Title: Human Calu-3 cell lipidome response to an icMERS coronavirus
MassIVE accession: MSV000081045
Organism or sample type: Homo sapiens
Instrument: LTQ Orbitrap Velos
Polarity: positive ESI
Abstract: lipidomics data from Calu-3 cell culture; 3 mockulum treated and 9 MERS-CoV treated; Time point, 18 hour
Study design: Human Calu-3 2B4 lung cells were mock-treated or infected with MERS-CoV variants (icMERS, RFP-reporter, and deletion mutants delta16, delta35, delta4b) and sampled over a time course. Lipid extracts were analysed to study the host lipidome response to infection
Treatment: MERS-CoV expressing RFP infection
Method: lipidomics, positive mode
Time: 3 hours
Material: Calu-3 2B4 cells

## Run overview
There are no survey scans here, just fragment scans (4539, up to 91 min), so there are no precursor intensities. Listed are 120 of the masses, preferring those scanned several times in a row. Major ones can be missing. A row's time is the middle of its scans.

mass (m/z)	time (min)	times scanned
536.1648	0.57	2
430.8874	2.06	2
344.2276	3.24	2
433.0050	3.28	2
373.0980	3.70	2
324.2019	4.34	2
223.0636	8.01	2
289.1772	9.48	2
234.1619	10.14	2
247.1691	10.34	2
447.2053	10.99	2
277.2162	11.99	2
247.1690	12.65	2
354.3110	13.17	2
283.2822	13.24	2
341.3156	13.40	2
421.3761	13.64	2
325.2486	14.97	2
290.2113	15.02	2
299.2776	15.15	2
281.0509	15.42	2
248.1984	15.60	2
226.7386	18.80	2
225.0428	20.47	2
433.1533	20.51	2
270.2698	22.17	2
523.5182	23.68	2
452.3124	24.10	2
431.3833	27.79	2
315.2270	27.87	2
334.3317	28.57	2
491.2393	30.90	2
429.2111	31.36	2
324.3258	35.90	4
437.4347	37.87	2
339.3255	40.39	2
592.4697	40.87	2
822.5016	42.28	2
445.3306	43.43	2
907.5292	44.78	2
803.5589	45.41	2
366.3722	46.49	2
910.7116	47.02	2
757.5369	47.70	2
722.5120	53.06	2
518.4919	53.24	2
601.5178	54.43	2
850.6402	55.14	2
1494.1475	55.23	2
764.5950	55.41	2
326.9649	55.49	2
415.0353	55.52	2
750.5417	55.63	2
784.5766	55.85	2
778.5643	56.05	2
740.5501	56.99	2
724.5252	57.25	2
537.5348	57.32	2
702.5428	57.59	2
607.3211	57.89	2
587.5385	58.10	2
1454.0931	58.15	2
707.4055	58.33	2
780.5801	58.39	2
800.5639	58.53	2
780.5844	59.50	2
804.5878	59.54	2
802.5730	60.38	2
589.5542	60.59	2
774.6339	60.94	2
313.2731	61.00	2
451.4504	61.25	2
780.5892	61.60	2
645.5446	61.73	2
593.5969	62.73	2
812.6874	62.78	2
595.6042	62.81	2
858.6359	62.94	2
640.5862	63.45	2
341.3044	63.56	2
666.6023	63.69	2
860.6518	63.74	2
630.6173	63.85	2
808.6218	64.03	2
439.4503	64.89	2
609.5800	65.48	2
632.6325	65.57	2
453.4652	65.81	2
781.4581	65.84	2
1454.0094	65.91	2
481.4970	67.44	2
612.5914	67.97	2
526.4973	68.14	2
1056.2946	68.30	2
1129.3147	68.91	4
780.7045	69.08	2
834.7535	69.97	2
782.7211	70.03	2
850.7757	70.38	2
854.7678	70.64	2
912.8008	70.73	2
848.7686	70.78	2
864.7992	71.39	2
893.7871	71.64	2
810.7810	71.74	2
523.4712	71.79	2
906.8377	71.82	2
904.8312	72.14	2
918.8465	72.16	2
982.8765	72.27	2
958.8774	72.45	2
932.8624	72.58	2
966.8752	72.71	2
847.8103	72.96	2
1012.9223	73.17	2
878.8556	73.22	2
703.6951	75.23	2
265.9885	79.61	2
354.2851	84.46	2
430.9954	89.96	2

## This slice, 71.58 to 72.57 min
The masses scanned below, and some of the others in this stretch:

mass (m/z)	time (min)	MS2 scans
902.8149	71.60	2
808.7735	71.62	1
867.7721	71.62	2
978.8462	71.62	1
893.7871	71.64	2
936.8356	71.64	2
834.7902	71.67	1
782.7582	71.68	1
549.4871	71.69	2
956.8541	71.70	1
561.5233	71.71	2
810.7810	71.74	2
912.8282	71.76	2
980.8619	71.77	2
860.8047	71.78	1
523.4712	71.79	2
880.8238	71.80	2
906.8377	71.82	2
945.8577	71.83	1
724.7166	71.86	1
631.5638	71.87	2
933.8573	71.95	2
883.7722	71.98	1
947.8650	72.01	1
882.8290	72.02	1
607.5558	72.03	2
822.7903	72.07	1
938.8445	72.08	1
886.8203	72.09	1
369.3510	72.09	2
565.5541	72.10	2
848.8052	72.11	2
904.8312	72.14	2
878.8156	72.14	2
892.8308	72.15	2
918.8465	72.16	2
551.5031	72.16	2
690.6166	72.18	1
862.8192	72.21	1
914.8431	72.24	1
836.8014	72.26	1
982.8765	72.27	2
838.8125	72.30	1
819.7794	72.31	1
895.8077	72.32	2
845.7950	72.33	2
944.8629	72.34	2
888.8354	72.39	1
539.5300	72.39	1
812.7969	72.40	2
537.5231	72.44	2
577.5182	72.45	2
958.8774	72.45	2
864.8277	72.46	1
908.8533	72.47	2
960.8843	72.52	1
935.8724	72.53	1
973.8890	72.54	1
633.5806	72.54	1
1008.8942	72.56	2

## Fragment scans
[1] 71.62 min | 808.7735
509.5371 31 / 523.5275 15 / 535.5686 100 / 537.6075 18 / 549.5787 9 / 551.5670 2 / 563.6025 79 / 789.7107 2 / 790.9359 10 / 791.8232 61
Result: Best ion formula, uncertain: C51H102NO5+. This scan alone may not settle the call.

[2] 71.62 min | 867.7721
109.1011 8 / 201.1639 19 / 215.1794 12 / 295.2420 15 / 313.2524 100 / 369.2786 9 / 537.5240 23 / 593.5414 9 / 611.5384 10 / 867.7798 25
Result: Low-mass fragments fit 109.1011 C8H13+. No formula scored well. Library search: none.

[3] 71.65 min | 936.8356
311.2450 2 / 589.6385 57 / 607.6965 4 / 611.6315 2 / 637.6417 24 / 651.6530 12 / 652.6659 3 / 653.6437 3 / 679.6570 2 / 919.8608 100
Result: Best ion formula, uncertain: C61H110NO5+. This scan alone may not settle the call.

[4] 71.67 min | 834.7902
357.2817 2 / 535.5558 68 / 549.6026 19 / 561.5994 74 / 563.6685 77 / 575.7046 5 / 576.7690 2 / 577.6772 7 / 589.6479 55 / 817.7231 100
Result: Best ion formula, uncertain: C53H104NO5+.

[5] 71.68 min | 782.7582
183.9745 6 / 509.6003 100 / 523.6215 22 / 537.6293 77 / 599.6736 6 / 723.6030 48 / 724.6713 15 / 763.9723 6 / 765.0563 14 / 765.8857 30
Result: Best ion formula, uncertain: C49H100NO5+. This scan alone may not settle the call.

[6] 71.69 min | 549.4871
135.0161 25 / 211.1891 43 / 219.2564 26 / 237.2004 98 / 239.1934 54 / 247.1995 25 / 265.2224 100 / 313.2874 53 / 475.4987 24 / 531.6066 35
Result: The ion is C35H65O4+. This scan alone may not settle the call.

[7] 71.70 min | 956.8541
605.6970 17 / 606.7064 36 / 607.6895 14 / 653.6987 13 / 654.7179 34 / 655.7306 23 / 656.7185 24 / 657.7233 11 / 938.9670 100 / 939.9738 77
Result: Best ion formula, uncertain: C61H112NO6+. The selected precursor is its M+2 isotope peak.

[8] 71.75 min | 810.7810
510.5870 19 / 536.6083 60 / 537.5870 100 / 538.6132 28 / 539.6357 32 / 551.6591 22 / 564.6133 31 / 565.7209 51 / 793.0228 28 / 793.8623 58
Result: Best ion formula, uncertain: C51H102NO5+. The selected precursor is its M+2 isotope peak.

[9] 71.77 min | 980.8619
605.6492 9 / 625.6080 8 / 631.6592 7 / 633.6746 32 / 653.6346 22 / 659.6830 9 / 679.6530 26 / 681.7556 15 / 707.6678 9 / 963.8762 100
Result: Best ion formula, uncertain: C63H114NO6+. Some main peaks are unassigned, so the spectrum may be mixed.

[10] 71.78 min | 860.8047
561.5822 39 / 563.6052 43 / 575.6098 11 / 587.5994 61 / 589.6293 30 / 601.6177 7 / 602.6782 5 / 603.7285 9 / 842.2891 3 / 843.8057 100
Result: Best ion formula, uncertain: C55H106NO5+. (p = 0.75)

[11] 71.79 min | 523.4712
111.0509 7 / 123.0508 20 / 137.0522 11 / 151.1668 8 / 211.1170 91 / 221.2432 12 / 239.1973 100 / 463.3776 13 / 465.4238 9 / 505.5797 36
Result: The ion is C33H63O4+. This scan alone may not settle the call.

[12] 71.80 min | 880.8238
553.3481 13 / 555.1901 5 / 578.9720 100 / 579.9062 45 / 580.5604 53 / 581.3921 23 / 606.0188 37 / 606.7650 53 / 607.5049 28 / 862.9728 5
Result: Best ion formula, uncertain: C55H108NO6+. The selected precursor is its M+2 isotope peak.

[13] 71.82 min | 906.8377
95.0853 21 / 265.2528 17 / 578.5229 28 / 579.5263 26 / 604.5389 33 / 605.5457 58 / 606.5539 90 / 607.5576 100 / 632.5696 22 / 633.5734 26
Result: The ion is C57H110NO6+. The selected precursor is its M+2 isotope peak.

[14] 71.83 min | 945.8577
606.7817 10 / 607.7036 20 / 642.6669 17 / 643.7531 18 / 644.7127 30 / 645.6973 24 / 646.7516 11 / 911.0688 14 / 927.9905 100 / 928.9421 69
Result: Best ion formula, uncertain: C59H113N2O6+. This ion alone may not settle the call.

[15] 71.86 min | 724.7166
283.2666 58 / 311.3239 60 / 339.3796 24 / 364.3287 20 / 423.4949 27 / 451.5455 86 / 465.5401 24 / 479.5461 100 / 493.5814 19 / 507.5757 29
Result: Best ion formula, uncertain: C46H94NO4+.

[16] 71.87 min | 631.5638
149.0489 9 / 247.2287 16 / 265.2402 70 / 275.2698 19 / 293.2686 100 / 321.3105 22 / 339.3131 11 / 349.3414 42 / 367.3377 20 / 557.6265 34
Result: Best ion formula, uncertain: C41H75O4+. This scan alone may not settle the call.

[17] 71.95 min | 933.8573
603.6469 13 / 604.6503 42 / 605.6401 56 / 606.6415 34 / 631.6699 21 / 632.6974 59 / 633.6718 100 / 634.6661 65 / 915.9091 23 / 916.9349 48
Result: Best ion formula, uncertain: C58H113N2O6+. This scan alone may not settle the call.

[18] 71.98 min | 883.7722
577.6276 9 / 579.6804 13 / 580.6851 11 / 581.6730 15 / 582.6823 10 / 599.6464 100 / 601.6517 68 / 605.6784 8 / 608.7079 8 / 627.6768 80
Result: Ion C55H104NaO6+, likely [M+Na]+ of C55H104O6; structure open. (p = 0.92) Class: Glycerolipids. This scan alone may not settle the call.

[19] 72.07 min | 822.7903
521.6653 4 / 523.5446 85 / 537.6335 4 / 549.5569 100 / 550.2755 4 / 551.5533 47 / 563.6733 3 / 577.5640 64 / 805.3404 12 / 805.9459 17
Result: The ion is C52H104NO5+. This scan alone may not settle the call.

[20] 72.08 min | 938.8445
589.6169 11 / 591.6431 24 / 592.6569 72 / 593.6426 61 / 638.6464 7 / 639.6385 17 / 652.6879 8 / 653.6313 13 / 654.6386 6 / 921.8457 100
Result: Best ion formula, uncertain: C61H110NO5+. The selected precursor is its M+2 isotope peak.

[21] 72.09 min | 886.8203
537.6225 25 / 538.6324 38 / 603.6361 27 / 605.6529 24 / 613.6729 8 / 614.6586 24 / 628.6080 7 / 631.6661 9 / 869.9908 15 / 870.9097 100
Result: Best ion formula, uncertain: C57H108NO5+. This scan alone may not settle the call.

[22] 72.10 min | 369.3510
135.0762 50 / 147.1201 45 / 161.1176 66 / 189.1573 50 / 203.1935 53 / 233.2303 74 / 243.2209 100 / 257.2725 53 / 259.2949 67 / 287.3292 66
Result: Best ion formula, uncertain: C27H45+. This scan alone may not settle the call. Some main peaks are unassigned, so the spectrum may be mixed.

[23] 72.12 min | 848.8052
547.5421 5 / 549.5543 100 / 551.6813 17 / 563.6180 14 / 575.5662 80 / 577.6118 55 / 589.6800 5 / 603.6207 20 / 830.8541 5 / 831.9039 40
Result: Best ion formula, uncertain: C54H106NO5+. This scan alone may not settle the call.

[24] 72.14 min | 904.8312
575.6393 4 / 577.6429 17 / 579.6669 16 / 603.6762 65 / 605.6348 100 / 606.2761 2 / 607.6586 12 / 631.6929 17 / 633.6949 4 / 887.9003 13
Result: Best ion formula, uncertain: C57H110NO6+.

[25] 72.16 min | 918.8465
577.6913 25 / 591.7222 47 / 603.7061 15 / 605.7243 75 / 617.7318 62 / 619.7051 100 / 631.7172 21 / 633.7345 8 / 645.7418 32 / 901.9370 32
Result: Best ion formula, uncertain: C58H112NO6+.

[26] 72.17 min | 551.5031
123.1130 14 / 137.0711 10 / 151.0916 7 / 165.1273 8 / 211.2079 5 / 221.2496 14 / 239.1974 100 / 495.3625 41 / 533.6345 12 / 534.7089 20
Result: Best ion formula, uncertain: C35H67O4+. This scan alone may not settle the call.

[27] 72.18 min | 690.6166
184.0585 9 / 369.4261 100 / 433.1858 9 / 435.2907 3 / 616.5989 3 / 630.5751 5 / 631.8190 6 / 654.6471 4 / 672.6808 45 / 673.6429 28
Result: Best ion formula, uncertain: C47H80NO2+. This scan alone may not settle the call. Some main peaks are unassigned, so the spectrum may be mixed.

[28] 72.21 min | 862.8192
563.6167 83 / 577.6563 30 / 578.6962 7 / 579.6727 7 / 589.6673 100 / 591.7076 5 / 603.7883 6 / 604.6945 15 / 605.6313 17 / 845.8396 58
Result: Best ion formula, uncertain: C55H108NO5+. This scan alone may not settle the call.

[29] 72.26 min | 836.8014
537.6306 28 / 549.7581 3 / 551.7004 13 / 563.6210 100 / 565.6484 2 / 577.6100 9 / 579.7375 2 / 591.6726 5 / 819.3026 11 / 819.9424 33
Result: Best ion formula, uncertain: C53H106NO5+. This scan alone may not settle the call.

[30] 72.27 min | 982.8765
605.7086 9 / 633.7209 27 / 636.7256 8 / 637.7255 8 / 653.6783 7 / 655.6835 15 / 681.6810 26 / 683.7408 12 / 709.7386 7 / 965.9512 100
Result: Best ion formula, uncertain: C63H116NO6+. This scan alone may not settle the call. Some main peaks are unassigned, so the spectrum may be mixed.

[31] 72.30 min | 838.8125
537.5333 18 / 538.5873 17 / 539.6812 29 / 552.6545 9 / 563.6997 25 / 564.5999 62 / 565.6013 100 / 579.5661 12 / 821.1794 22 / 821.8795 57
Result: Best ion formula, uncertain: C53H106NO5+. The selected precursor is its M+2 isotope peak.

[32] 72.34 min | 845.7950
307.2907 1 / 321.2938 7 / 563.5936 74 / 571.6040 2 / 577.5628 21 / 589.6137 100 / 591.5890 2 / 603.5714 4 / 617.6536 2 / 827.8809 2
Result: Best ion formula, uncertain: C55H105O5+. This scan alone may not settle the call.

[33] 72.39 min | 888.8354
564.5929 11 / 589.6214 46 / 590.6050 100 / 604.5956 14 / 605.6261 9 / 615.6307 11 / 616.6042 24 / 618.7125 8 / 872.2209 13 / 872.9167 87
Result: Best ion formula, uncertain: C57H110NO5+. This scan alone may not settle the call.

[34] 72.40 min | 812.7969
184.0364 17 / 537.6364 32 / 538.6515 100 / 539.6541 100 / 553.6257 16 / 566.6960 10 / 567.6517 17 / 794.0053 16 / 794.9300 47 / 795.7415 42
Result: Best ion formula, uncertain: C51H104NO5+. The selected precursor is its M+2 isotope peak.

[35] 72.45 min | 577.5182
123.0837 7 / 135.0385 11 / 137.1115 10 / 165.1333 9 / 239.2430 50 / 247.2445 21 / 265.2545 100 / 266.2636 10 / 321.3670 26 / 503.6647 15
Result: Best ion formula, uncertain: C37H69O4+. This scan alone may not settle the call.

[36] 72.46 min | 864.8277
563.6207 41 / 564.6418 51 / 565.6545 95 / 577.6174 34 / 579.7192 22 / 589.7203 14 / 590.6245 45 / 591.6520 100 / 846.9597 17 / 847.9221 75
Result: Best ion formula, uncertain: C55H108NO5+. The selected precursor is its M+2 isotope peak.

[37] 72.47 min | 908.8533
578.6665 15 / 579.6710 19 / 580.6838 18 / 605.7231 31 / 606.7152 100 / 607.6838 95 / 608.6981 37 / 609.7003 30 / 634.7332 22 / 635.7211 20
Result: Best ion formula, uncertain: C57H112NO6+. The selected precursor is its M+2 isotope peak.

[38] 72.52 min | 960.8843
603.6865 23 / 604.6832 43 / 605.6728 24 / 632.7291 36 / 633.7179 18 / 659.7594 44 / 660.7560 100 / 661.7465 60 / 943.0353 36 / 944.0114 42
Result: The ion is C61H116NO6+. The selected precursor is its M+2 isotope peak.

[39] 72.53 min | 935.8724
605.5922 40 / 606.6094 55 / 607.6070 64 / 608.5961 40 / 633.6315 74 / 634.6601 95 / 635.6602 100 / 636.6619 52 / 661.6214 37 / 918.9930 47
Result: Best ion formula, uncertain: C58H115N2O6+.

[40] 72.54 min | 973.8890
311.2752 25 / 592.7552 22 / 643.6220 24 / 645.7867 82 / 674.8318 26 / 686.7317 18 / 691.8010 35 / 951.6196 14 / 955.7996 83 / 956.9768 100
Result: Best ion formula, uncertain: C61H117N2O6+. This ion alone may not settle the call.

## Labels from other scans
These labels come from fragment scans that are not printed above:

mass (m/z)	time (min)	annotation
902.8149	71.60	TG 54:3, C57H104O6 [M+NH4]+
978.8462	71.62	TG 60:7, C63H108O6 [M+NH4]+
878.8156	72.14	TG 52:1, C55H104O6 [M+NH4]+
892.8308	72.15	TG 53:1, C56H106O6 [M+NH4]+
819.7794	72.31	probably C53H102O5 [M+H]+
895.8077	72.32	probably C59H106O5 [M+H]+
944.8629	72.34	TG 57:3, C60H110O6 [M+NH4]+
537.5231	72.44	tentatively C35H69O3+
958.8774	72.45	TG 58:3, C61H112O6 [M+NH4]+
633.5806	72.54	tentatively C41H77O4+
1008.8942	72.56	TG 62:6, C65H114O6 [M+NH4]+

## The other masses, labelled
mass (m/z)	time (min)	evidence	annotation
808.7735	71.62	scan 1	tentatively C51H102NO5+
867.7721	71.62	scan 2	unassigned
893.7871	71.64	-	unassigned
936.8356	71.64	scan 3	tentatively C61H110NO5+
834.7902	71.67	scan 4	tentatively C53H104NO5+
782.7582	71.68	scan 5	tentatively C49H100NO5+
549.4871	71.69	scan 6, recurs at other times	probably C35H65O4+ (perhaps background, or a peak's tail)
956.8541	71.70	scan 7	perhaps an isotope peak of C61H112NO6+
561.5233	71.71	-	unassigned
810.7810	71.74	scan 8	perhaps an isotope peak of C51H102NO5+
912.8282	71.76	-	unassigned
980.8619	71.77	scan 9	tentatively C63H114NO6+ (the spectrum may be mixed)
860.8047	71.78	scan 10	tentatively C55H106NO5+
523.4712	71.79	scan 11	probably C33H63O4+
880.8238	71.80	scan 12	perhaps an isotope peak of C55H108NO6+
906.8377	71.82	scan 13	perhaps an isotope peak of C57H110NO6+
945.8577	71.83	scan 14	tentatively C59H113N2O6+
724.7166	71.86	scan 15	tentatively C46H94NO4+
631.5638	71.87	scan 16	tentatively C41H75O4+
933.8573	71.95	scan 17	tentatively C58H113N2O6+
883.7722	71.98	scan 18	probably C55H104O6 [M+Na]+
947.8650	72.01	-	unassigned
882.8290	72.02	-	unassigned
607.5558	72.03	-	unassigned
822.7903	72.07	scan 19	probably C52H104NO5+
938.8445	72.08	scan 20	perhaps an isotope peak of C61H110NO5+
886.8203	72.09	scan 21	tentatively C57H108NO5+
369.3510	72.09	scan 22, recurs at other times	tentatively C27H45+ (the spectrum may be mixed) (perhaps background, or a peak's tail)
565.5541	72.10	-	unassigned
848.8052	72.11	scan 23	tentatively C54H106NO5+
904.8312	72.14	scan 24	tentatively C57H110NO6+
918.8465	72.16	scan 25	tentatively C58H112NO6+
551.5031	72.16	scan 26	tentatively C35H67O4+
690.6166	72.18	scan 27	tentatively C47H80NO2+ (the spectrum may be mixed)
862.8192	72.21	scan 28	tentatively C55H108NO5+
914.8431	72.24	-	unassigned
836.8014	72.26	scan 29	tentatively C53H106NO5+
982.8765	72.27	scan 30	tentatively C63H116NO6+ (the spectrum may be mixed)
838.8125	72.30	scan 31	perhaps an isotope peak of C53H106NO5+
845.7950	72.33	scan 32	tentatively C55H105O5+
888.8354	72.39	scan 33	tentatively C57H110NO5+
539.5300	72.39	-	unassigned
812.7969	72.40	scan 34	perhaps an isotope peak of C51H104NO5+
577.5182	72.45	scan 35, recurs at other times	tentatively C37H69O4+ (perhaps background, or a peak's tail)
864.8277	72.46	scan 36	perhaps an isotope peak of C55H108NO5+
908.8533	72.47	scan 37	perhaps an isotope peak of C57H112NO6+
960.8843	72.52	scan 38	perhaps an isotope peak of C61H116NO6+
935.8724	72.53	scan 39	tentatively C58H115N2O6+
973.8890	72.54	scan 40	tentatively C61H117N2O6+